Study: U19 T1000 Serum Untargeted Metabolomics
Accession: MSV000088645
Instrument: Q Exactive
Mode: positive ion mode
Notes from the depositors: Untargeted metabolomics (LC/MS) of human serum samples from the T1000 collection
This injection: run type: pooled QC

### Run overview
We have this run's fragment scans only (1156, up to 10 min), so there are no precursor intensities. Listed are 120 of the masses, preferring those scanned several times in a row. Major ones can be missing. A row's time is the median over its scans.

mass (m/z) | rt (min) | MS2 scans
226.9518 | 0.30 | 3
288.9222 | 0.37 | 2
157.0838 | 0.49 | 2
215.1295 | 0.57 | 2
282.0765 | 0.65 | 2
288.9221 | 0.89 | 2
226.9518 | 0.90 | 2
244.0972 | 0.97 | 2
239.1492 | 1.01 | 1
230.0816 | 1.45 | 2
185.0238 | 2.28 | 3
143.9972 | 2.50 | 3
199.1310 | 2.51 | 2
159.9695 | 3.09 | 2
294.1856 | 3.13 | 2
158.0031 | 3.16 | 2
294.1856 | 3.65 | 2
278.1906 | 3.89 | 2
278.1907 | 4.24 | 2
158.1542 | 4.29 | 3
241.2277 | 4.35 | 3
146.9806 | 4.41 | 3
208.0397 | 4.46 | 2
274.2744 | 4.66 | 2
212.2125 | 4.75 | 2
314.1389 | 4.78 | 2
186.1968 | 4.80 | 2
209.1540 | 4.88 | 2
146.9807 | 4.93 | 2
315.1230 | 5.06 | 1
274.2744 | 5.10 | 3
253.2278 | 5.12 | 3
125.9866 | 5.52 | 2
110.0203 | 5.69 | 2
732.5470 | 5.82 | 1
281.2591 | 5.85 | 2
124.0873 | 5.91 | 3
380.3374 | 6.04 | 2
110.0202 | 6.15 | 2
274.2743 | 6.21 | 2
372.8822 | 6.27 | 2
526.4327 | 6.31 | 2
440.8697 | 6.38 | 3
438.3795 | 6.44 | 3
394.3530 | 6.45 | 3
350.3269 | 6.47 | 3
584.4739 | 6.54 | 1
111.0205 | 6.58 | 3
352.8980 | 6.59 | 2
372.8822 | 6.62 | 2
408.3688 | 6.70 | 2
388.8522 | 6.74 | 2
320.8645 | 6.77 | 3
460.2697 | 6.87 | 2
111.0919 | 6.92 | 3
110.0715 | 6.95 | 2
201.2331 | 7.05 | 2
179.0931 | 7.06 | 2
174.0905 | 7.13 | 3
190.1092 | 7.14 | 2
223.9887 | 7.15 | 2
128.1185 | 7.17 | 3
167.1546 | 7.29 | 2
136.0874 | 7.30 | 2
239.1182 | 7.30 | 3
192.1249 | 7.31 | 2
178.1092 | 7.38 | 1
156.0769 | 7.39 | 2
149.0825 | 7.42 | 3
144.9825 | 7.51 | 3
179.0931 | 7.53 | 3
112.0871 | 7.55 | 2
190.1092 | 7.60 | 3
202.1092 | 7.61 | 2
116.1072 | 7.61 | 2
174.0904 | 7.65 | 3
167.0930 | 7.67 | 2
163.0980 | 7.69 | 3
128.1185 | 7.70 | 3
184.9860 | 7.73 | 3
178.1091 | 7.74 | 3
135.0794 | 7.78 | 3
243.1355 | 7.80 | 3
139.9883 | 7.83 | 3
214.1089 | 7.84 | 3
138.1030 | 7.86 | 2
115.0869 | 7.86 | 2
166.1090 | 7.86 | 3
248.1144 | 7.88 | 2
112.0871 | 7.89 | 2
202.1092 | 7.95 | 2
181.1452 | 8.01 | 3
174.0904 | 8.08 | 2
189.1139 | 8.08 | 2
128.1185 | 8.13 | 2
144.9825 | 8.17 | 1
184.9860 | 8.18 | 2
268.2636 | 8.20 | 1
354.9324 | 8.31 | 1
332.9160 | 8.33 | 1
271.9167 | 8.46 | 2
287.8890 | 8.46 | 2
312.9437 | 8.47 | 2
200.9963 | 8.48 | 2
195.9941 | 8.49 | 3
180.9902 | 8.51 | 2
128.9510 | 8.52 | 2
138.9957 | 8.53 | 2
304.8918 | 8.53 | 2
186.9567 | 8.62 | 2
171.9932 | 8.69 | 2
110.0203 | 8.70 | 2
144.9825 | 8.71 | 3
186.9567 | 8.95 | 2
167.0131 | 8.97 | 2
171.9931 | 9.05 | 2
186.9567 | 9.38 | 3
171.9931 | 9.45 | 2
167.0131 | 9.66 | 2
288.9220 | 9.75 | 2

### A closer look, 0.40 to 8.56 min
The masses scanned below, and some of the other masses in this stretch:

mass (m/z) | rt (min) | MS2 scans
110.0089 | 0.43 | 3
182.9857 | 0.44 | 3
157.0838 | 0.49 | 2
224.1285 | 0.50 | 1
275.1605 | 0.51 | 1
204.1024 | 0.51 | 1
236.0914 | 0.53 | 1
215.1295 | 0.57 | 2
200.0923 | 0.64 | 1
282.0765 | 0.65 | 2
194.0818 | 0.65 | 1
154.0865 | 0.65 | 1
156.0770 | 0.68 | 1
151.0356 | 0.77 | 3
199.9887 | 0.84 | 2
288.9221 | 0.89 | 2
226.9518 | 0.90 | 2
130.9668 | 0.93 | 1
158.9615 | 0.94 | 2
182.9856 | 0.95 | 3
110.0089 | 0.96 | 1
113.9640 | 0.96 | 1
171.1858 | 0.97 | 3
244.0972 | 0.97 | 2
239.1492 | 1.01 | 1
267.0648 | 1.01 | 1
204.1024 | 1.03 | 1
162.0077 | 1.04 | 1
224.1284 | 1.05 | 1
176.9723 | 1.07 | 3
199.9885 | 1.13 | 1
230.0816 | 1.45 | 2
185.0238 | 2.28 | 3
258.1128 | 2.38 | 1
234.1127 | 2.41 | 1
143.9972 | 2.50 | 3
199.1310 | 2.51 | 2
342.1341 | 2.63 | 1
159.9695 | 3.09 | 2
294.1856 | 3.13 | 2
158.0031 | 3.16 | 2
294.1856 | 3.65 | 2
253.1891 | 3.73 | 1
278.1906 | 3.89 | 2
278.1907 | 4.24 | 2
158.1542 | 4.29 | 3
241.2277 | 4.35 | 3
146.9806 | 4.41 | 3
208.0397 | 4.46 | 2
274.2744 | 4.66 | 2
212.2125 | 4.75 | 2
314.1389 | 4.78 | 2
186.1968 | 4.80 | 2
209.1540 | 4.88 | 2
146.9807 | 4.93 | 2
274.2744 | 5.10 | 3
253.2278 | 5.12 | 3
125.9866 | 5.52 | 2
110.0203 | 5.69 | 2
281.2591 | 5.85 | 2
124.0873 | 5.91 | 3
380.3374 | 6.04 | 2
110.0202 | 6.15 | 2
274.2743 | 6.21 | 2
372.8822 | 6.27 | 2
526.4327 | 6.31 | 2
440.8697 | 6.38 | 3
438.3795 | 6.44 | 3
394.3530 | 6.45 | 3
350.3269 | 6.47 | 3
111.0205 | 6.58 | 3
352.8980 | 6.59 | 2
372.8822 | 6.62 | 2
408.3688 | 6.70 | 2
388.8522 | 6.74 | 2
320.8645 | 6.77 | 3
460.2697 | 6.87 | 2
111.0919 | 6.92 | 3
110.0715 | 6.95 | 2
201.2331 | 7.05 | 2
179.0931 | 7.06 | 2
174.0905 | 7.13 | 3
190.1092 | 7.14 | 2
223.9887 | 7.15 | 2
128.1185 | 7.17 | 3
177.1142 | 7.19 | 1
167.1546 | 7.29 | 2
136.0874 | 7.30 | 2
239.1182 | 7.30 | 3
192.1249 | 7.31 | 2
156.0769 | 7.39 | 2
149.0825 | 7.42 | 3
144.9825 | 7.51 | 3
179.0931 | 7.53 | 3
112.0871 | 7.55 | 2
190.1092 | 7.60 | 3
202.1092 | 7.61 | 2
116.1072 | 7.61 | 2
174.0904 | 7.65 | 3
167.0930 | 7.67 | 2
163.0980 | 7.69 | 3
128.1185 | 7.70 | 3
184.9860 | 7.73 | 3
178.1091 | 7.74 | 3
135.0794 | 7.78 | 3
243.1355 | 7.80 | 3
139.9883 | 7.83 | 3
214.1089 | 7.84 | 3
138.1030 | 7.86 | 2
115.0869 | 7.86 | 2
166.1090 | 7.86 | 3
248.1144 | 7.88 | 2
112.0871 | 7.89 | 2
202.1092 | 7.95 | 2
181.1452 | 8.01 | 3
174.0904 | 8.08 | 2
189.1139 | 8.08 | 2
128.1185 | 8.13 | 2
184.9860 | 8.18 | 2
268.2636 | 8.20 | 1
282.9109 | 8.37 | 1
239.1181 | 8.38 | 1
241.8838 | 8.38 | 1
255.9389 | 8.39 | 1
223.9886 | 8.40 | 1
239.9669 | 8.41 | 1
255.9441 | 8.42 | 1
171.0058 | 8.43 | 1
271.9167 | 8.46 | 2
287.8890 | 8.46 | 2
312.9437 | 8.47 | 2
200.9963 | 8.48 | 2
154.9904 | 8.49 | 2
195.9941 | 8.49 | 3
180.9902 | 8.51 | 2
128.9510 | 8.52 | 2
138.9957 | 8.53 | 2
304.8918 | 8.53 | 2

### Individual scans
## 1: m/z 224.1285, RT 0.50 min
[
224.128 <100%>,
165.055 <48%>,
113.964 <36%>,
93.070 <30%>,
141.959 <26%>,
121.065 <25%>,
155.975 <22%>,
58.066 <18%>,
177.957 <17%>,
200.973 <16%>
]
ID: Ion formula C12H18NO3+; adduct and structure open.

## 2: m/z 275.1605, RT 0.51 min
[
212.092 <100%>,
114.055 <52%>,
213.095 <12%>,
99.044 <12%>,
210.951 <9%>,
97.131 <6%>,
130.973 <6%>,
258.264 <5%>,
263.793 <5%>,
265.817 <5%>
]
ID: Small ions: 114.055 C5H8NO2+, 99.044 C5H7O2+. Formula candidates: C12H23N2O5+ 0.23. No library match.

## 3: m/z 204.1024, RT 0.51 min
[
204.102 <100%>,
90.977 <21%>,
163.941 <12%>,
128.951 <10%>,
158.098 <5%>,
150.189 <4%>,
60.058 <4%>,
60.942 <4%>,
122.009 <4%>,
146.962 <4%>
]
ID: Ion formula probably C12H14NO2+.

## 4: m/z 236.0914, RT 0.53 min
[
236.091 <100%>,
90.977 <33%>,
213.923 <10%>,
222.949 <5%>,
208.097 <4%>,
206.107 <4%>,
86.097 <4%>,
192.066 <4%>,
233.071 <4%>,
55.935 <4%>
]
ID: Mass differences fit CO to 208.097. Small ions: 86.097 C5H12N+. No formula scored well. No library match.

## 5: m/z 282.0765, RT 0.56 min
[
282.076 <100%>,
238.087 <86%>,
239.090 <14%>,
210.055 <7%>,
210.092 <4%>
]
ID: Likely formula C16H11NO4 ([M+H]+, ion C16H12NO4+).
Peak formulas, by exact mass: 210.055 C13H8NO2+ loss of C3H4O2; 210.092 C14H12NO+ loss of C2O3; 238.087 C15H12NO2+ loss of CO2; 282.076 precursor

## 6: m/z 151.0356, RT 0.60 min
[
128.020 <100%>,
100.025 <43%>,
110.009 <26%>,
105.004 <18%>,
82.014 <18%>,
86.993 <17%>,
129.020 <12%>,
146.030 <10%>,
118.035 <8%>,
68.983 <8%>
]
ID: Probably not a sample metabolite as such: magnesium adduct ion, MgC5H7N2O2+.

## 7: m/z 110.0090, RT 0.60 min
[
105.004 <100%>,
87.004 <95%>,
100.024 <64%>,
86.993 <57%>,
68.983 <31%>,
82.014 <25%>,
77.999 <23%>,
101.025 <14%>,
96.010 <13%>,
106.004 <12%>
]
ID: Probably not a sample metabolite as such: magnesium adduct ion, MgC3H4NO2+.

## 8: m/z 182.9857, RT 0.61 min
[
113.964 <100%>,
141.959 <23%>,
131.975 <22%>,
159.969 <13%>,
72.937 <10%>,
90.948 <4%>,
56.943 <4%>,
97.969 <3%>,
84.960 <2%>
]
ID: Likely inorganic or metal-containing ion.

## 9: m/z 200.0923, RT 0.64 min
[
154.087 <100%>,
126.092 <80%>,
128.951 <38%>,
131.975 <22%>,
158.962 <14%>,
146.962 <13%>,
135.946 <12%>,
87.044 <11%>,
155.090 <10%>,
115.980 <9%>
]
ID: Likely formula C9H13NO4 ([M+H]+, ion C9H14NO4+).
Peak formulas, by exact mass: 87.044 C4H7O2+ loss of C5H7NO2; 126.092 C7H12NO+ loss of C2H2O3; 154.087 C8H12NO2+ loss of CH2O2
Candidates for C9H13NO4 [M+H]+, with the chance of each: 4-(2,6-dioxopiperidin-1-yl)butanoic acid, O=C(O)CCCN1C(=O)CCCC1=O: 0.12; other: 0.88

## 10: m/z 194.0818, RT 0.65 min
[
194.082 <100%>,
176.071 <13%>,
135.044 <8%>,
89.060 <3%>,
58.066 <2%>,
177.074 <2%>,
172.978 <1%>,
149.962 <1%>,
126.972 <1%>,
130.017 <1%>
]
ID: Ion formula probably C10H12NO3+.
Peak formulas, by exact mass: 58.066 C3H8N+ loss of C7H4O3; 89.060 C4H9O2+ loss of C6H3NO; 135.044 C8H7O2+ loss of C2H5NO; 176.071 C10H10NO2+ loss of H2O; 194.082 precursor

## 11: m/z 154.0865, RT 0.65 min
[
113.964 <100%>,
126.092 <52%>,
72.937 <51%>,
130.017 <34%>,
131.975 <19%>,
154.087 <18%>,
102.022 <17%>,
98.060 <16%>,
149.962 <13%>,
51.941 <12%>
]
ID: Ion formula probably C8H12NO2+. Another ion of the same compound would help confirm this. Much of the strong signal is not assigned to this ion.

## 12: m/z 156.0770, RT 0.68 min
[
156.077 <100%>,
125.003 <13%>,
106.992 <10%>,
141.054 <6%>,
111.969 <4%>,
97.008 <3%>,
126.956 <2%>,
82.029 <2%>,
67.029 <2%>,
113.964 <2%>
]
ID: Likely formula C6H9N3O2 ([M+H]+, ion C6H10N3O2+).

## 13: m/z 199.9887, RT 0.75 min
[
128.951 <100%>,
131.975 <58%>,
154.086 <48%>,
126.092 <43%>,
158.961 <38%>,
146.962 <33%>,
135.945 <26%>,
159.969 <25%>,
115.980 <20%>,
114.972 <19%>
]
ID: Likely inorganic or metal-containing ion.

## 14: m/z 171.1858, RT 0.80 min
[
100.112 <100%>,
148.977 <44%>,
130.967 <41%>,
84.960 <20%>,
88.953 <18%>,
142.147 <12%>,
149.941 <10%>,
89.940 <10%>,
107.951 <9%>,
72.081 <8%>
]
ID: Ion formula probably C10H23N2+. Much of the strong signal is not assigned to this ion.

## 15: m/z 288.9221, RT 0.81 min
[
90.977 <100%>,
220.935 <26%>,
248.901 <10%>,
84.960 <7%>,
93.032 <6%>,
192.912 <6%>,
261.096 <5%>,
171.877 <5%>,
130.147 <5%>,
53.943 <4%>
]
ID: Likely inorganic or metal-containing ion.

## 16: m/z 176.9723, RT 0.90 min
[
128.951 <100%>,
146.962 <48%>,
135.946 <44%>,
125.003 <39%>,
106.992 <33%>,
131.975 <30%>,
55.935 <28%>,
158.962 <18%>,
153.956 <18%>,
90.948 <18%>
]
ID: Likely inorganic or metal-containing ion.

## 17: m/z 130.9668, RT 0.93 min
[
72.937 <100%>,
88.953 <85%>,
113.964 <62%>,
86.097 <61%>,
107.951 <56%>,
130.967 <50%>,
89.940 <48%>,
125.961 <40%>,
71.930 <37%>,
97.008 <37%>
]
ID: Probably not a sample metabolite as such: iron adduct ion, FeC2H5NO2+.

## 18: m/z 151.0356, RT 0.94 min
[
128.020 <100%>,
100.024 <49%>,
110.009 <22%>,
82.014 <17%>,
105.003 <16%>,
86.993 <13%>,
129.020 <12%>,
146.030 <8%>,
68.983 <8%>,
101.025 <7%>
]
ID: Probably not a sample metabolite as such: magnesium adduct ion, MgC5H7N2O2+.

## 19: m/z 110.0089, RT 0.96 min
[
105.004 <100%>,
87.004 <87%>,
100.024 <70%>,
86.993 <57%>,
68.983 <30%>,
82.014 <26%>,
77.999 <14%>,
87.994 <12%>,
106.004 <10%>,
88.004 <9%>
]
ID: Probably not a sample metabolite as such: magnesium adduct ion, MgC3H4NO2+.

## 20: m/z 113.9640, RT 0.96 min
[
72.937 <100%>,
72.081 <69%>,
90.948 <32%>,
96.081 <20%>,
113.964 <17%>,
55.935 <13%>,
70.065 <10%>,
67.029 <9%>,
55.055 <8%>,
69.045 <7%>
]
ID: Probably not a sample metabolite as such: iron adduct ion, FeC2H4NO+. A better scan would help confirm this.

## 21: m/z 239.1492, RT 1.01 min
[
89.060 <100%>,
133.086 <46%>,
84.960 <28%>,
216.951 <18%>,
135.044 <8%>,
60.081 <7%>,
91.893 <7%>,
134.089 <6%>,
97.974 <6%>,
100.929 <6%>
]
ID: Likely pentaethylene glycol, OCCOCCOCCOCCOCCO (C10H22O6, [M+H]+).
Peak formulas, by exact mass: 89.060 C4H9O2+ from *CCOCCO; 133.086 C6H13O3+ from *CCOCCOCCO
Candidates for C10H22O6 [M+H]+, with the chance of each: pentaethylene glycol, OCCOCCOCCOCCOCCO: 0.83; other: 0.17

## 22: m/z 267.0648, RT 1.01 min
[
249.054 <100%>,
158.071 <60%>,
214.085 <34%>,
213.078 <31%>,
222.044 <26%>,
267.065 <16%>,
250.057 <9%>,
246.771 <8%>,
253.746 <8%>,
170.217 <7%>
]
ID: Likely formula C11H11ClN4O2 ([M+H]+, ion C11H12ClN4O2+).
Peak formulas, by exact mass: 158.071 C9H8N3+ loss of C2H4ClNO2; 213.078 C11H9N4O+; 214.085 C11H10N4O+•; 222.044 C10H9ClN3O+ loss of CH3NO; 249.054 C11H10ClN4O+ loss of H2O; 267.065 precursor

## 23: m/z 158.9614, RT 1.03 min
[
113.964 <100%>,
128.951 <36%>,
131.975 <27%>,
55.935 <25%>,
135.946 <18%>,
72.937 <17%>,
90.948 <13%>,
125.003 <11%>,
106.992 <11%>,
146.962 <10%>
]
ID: Likely salt cluster ion.

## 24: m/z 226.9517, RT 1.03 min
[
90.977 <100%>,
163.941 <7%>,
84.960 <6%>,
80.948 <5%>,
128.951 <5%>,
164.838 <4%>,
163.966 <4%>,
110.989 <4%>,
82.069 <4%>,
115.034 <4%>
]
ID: Likely salt cluster ion.

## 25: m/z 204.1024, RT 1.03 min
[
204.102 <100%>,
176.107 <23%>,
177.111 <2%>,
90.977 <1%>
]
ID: Ion formula probably C12H14NO2+.
Peak formulas, by exact mass: 176.107 C11H14NO+ loss of CO; 204.102 precursor

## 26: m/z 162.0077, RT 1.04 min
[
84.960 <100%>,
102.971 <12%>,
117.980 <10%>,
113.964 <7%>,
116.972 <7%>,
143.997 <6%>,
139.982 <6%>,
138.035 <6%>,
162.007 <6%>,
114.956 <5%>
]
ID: Likely inorganic or metal-containing ion.

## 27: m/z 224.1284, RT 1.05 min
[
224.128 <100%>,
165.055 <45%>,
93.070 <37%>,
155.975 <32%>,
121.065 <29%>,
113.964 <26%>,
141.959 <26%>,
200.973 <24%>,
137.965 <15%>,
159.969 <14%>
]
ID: Ion formula C12H18NO3+; adduct and structure open.

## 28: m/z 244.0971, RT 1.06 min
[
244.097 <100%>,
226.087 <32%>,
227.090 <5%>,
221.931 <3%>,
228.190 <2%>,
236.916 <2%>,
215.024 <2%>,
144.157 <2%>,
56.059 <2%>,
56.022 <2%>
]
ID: Likely formula C14H13NO3 ([M+H]+, ion C14H14NO3+).
Peak formulas, by exact mass: 226.087 C14H12NO2+ loss of H2O; 244.097 precursor

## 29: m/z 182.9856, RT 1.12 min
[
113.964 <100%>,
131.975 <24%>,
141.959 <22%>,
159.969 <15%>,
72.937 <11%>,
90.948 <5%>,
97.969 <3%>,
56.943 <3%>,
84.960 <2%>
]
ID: Likely inorganic or metal-containing ion.

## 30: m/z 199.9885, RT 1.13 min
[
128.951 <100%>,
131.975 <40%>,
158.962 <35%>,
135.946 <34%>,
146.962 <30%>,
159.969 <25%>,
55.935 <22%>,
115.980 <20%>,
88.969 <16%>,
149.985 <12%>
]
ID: Likely inorganic or metal-containing ion.

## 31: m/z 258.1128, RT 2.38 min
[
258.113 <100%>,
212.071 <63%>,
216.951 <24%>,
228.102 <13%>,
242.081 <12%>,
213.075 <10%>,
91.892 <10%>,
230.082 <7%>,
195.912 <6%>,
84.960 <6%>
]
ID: Likely formula C15H15NO3 ([M+H]+, ion C15H16NO3+).
Peak formulas, by exact mass: 212.071 C13H10NO2+ loss of C2H6O; 228.102 C14H14NO2+ loss of CH2O; 230.082 C13H12NO3+ loss of C2H4; 242.081 C14H12NO3+ loss of CH4; 258.113 precursor

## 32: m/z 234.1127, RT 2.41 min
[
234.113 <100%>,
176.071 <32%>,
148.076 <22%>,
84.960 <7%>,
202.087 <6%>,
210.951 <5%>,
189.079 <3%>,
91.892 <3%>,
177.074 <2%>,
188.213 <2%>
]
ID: Ion formula C13H16NO3+; adduct and structure open.
Peak formulas, by exact mass: 148.076 C9H10NO+ loss of C4H6O2; 176.071 C10H10NO2+ loss of C3H6O; 189.079 C11H11NO2+•; 202.087 C12H12NO2+ loss of CH4O; 234.113 precursor

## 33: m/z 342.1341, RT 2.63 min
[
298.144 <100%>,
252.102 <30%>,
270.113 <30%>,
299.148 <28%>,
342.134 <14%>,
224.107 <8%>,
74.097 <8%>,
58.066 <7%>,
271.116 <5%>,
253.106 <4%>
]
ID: Level 4: C19H20NO5+.
Peak formulas, by exact mass: 58.066 C3H8N+; 74.097 C4H12N+; 224.107 C15H14NO+ loss of C4H6O4; 252.102 C16H14NO2+ loss of C3H6O3; 270.113 C16H16NO3+ loss of C3H4O2; 298.144 C18H20NO3+ loss of CO2; 342.134 precursor

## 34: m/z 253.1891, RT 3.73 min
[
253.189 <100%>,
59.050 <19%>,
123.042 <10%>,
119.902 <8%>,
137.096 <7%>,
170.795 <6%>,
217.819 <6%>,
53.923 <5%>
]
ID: Likely formula C12H26N2O2 ([M+Na]+, ion C12H26N2NaO2+). Another ion of the same compound would help confirm this.
Peak formulas, by exact mass: 59.050 C3H7O+ loss of C9H19N2NaO; 123.042 C5H8NaO2+ loss of C7H18N2; 137.096 C9H13O+; 253.189 precursor

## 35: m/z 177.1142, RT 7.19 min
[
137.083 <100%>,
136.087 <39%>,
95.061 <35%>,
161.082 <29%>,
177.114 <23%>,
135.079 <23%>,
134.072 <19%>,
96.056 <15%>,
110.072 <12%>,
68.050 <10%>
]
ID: Ion formula C9H13N4+; adduct and structure open.
Peak formulas, by exact mass: 68.050 C4H6N+ loss of C5H7N3; 95.061 C5H7N2+ loss of C4H6N2; 96.056 C4H6N3+ loss of C5H7N; 110.072 C5H8N3+ loss of C4H5N; 134.072 C7H8N3+ loss of C2H5N; 135.079 C7H9N3+•; 136.087 C7H10N3+ loss of C2H3N; 137.083 C6H9N4+ loss of C3H4; 161.082 C8H9N4+ loss of CH4; 177.114 precursor

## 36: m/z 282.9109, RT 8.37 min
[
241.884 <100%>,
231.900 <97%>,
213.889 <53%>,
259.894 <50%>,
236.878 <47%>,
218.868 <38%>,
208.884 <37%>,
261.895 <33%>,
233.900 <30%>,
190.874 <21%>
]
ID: Likely inorganic or metal-containing ion.

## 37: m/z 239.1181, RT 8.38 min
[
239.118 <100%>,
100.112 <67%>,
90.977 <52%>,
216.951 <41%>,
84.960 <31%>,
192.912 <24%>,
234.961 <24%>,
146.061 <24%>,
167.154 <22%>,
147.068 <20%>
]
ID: Ion formula C15H15N2O+; adduct and structure open. A better scan would help confirm this. Much of the strong signal is not assigned to this ion.

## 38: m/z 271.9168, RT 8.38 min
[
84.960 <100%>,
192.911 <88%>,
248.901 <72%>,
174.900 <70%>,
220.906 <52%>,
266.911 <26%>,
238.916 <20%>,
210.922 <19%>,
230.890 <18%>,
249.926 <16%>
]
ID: Likely inorganic or metal-containing ion.

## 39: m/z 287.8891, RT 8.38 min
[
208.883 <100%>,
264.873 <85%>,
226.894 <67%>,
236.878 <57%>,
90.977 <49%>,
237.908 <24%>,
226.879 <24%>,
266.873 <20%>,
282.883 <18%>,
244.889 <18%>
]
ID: Likely inorganic or metal-containing ion.

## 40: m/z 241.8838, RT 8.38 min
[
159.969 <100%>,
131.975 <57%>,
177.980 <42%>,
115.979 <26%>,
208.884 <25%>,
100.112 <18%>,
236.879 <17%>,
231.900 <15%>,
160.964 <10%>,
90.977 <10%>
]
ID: Likely inorganic or metal-containing ion.

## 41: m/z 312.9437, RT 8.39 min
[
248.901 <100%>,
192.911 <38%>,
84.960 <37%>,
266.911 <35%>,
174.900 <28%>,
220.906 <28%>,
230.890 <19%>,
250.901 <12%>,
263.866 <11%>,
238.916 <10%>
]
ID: Likely inorganic or metal-containing ion.

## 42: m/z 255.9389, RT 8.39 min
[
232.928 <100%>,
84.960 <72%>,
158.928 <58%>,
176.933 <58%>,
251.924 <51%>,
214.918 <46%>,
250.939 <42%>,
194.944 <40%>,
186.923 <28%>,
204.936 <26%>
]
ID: Likely inorganic or metal-containing ion.

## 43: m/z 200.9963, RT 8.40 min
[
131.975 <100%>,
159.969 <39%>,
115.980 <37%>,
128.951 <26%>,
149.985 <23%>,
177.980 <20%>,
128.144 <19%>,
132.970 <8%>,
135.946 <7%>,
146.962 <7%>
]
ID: Likely inorganic or metal-containing ion.

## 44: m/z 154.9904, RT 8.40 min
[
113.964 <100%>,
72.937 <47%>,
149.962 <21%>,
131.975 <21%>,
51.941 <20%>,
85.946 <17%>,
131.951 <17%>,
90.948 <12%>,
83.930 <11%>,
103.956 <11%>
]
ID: Likely inorganic or metal-containing ion.

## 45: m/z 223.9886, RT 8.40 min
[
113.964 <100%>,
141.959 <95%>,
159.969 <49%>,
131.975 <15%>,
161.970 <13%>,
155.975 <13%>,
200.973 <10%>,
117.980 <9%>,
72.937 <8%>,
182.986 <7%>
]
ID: Likely inorganic or metal-containing ion.

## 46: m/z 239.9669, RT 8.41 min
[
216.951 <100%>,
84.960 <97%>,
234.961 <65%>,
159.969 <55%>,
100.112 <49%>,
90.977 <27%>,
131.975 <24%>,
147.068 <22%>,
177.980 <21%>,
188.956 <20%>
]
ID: Likely inorganic or metal-containing ion.

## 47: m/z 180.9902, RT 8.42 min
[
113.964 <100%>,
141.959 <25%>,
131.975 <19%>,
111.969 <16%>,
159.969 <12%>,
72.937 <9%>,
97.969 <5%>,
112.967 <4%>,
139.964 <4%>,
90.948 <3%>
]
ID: Likely inorganic or metal-containing ion.

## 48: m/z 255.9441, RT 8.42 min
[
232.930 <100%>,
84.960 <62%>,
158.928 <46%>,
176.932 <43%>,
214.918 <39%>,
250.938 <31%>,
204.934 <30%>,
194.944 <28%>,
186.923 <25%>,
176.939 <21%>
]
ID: Likely inorganic or metal-containing ion.

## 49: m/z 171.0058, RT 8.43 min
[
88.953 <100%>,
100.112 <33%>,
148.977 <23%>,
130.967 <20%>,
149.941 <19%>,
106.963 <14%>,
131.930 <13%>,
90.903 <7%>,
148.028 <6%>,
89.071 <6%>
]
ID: Likely inorganic or metal-containing ion.

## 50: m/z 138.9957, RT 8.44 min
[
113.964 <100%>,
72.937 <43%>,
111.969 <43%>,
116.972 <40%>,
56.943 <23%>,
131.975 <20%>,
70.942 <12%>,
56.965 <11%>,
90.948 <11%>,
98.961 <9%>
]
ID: Likely inorganic or metal-containing ion.

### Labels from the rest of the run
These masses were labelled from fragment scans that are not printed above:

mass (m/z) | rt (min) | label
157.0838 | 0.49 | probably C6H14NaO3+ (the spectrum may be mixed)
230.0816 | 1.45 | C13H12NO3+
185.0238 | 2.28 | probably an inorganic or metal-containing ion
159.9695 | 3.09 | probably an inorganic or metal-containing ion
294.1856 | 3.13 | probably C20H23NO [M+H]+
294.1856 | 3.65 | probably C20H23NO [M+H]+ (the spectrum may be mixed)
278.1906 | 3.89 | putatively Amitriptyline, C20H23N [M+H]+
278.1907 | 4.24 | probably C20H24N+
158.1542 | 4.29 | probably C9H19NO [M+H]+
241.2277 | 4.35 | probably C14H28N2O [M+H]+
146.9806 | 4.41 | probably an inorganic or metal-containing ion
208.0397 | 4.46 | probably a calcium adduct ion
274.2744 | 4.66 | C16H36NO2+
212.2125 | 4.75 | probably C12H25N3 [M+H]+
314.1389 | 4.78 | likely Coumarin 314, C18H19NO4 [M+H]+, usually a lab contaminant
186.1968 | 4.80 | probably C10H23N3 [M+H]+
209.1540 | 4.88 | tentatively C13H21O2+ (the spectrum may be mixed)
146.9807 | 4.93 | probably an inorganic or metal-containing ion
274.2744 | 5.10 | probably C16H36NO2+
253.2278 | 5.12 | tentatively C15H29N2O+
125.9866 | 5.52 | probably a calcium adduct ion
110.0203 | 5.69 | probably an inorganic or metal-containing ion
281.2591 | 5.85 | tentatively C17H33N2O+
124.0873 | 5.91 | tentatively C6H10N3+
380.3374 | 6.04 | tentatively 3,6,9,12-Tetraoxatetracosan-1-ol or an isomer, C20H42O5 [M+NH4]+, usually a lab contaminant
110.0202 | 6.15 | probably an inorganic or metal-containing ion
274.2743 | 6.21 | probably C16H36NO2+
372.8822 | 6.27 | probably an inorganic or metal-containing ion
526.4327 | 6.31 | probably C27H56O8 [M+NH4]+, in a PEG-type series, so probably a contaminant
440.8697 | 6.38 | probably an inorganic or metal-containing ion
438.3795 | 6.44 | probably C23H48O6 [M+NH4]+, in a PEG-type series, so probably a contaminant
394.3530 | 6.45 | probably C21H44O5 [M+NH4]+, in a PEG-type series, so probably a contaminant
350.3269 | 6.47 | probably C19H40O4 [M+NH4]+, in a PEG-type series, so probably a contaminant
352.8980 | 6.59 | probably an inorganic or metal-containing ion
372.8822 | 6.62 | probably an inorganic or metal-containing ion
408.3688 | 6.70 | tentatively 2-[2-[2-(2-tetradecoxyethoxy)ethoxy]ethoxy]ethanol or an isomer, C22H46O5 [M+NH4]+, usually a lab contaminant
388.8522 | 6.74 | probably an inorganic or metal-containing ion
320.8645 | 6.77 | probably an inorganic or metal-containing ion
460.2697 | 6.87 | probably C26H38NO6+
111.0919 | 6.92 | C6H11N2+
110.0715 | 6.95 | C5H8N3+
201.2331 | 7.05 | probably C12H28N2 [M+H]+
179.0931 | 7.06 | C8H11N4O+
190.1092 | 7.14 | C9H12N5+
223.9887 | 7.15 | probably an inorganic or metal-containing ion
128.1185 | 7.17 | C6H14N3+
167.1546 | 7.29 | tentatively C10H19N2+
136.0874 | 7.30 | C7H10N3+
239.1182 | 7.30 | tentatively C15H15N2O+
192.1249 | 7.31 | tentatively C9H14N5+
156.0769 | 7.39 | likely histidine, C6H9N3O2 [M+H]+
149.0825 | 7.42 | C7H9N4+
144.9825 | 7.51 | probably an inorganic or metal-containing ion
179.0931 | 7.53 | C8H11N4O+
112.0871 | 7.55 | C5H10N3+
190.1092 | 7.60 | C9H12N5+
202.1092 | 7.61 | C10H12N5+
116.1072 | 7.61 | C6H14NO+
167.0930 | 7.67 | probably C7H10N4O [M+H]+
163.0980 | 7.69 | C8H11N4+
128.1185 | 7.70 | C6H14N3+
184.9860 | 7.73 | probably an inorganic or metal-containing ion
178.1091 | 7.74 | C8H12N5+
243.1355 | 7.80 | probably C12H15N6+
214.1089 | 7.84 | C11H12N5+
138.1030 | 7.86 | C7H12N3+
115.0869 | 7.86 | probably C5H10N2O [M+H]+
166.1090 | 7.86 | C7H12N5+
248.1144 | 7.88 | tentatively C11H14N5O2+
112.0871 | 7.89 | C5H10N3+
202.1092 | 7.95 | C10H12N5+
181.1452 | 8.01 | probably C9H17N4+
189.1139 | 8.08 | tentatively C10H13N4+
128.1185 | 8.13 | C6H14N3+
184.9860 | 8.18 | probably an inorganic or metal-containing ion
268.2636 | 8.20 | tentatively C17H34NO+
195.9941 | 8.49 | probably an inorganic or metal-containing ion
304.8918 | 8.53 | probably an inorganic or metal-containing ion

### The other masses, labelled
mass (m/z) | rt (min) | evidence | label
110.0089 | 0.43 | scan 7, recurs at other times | probably a magnesium adduct ion (perhaps background, or a peak's tail)
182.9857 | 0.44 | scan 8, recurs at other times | probably an inorganic or metal-containing ion (perhaps background, or a peak's tail)
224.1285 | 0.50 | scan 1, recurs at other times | probably C12H18NO3+ (perhaps background, or a peak's tail)
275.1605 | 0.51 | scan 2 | not assigned
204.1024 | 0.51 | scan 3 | tentatively C12H14NO2+
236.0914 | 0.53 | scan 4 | not assigned
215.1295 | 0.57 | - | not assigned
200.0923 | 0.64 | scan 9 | probably C9H13NO4 [M+H]+
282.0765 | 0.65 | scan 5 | probably C16H11NO4 [M+H]+
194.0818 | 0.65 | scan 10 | tentatively C10H12NO3+
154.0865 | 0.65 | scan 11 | tentatively C8H12NO2+ (the spectrum may be mixed)
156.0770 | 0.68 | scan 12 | probably C6H9N3O2 [M+H]+
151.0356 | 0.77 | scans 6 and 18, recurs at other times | probably a magnesium adduct ion (perhaps background, or a peak's tail)
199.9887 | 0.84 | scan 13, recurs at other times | probably an inorganic or metal-containing ion (perhaps background, or a peak's tail)
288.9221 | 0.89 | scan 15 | probably an inorganic or metal-containing ion
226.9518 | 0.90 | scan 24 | probably a salt cluster ion
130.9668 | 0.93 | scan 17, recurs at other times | probably an iron adduct ion (perhaps background, or a peak's tail)
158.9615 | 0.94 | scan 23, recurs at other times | probably a salt cluster ion (perhaps background, or a peak's tail)
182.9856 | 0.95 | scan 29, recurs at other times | probably an inorganic or metal-containing ion (perhaps background, or a peak's tail)
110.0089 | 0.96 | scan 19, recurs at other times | probably a magnesium adduct ion (perhaps background, or a peak's tail)
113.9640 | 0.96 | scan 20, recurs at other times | probably an iron adduct ion (perhaps background, or a peak's tail)
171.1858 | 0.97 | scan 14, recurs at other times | tentatively C10H23N2+ (the spectrum may be mixed) (perhaps background, or a peak's tail)
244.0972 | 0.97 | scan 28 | probably C14H13NO3 [M+H]+
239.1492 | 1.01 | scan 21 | likely pentaethylene glycol, C10H22O6 [M+H]+, usually a lab contaminant
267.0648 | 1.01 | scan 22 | probably C11H11ClN4O2 [M+H]+
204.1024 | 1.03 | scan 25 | tentatively C12H14NO2+
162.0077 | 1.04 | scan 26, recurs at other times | probably an inorganic or metal-containing ion (perhaps background, or a peak's tail)
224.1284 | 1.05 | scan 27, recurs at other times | probably C12H18NO3+ (perhaps background, or a peak's tail)
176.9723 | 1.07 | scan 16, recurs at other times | probably an inorganic or metal-containing ion (perhaps background, or a peak's tail)
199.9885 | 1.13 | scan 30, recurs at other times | probably an inorganic or metal-containing ion (perhaps background, or a peak's tail)
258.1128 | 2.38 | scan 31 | probably C15H15NO3 [M+H]+
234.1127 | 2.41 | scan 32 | C13H16NO3+
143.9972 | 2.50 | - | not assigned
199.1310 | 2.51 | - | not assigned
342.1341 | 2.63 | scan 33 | C19H20NO5+
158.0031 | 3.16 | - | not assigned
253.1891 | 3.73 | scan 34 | probably C12H26N2O2 [M+Na]+
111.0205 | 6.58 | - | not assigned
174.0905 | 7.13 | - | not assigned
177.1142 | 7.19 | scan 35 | C9H13N4+
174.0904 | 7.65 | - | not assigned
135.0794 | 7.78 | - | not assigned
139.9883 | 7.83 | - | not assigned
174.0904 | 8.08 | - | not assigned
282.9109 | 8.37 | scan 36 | probably an inorganic or metal-containing ion
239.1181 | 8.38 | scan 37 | probably C15H15N2O+ (the spectrum may be mixed)
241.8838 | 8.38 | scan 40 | probably an inorganic or metal-containing ion
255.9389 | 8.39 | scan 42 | probably an inorganic or metal-containing ion
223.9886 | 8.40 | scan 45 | probably an inorganic or metal-containing ion
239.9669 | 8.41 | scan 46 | probably an inorganic or metal-containing ion
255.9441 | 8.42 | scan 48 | probably an inorganic or metal-containing ion
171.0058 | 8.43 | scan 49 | probably an inorganic or metal-containing ion
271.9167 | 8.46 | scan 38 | probably an inorganic or metal-containing ion
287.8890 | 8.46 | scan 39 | probably an inorganic or metal-containing ion
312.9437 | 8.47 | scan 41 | probably an inorganic or metal-containing ion
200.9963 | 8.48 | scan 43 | probably an inorganic or metal-containing ion
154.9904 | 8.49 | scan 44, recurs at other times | probably an inorganic or metal-containing ion (perhaps background, or a peak's tail)
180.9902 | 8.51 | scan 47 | probably an inorganic or metal-containing ion
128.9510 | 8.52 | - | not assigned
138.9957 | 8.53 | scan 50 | probably an inorganic or metal-containing ion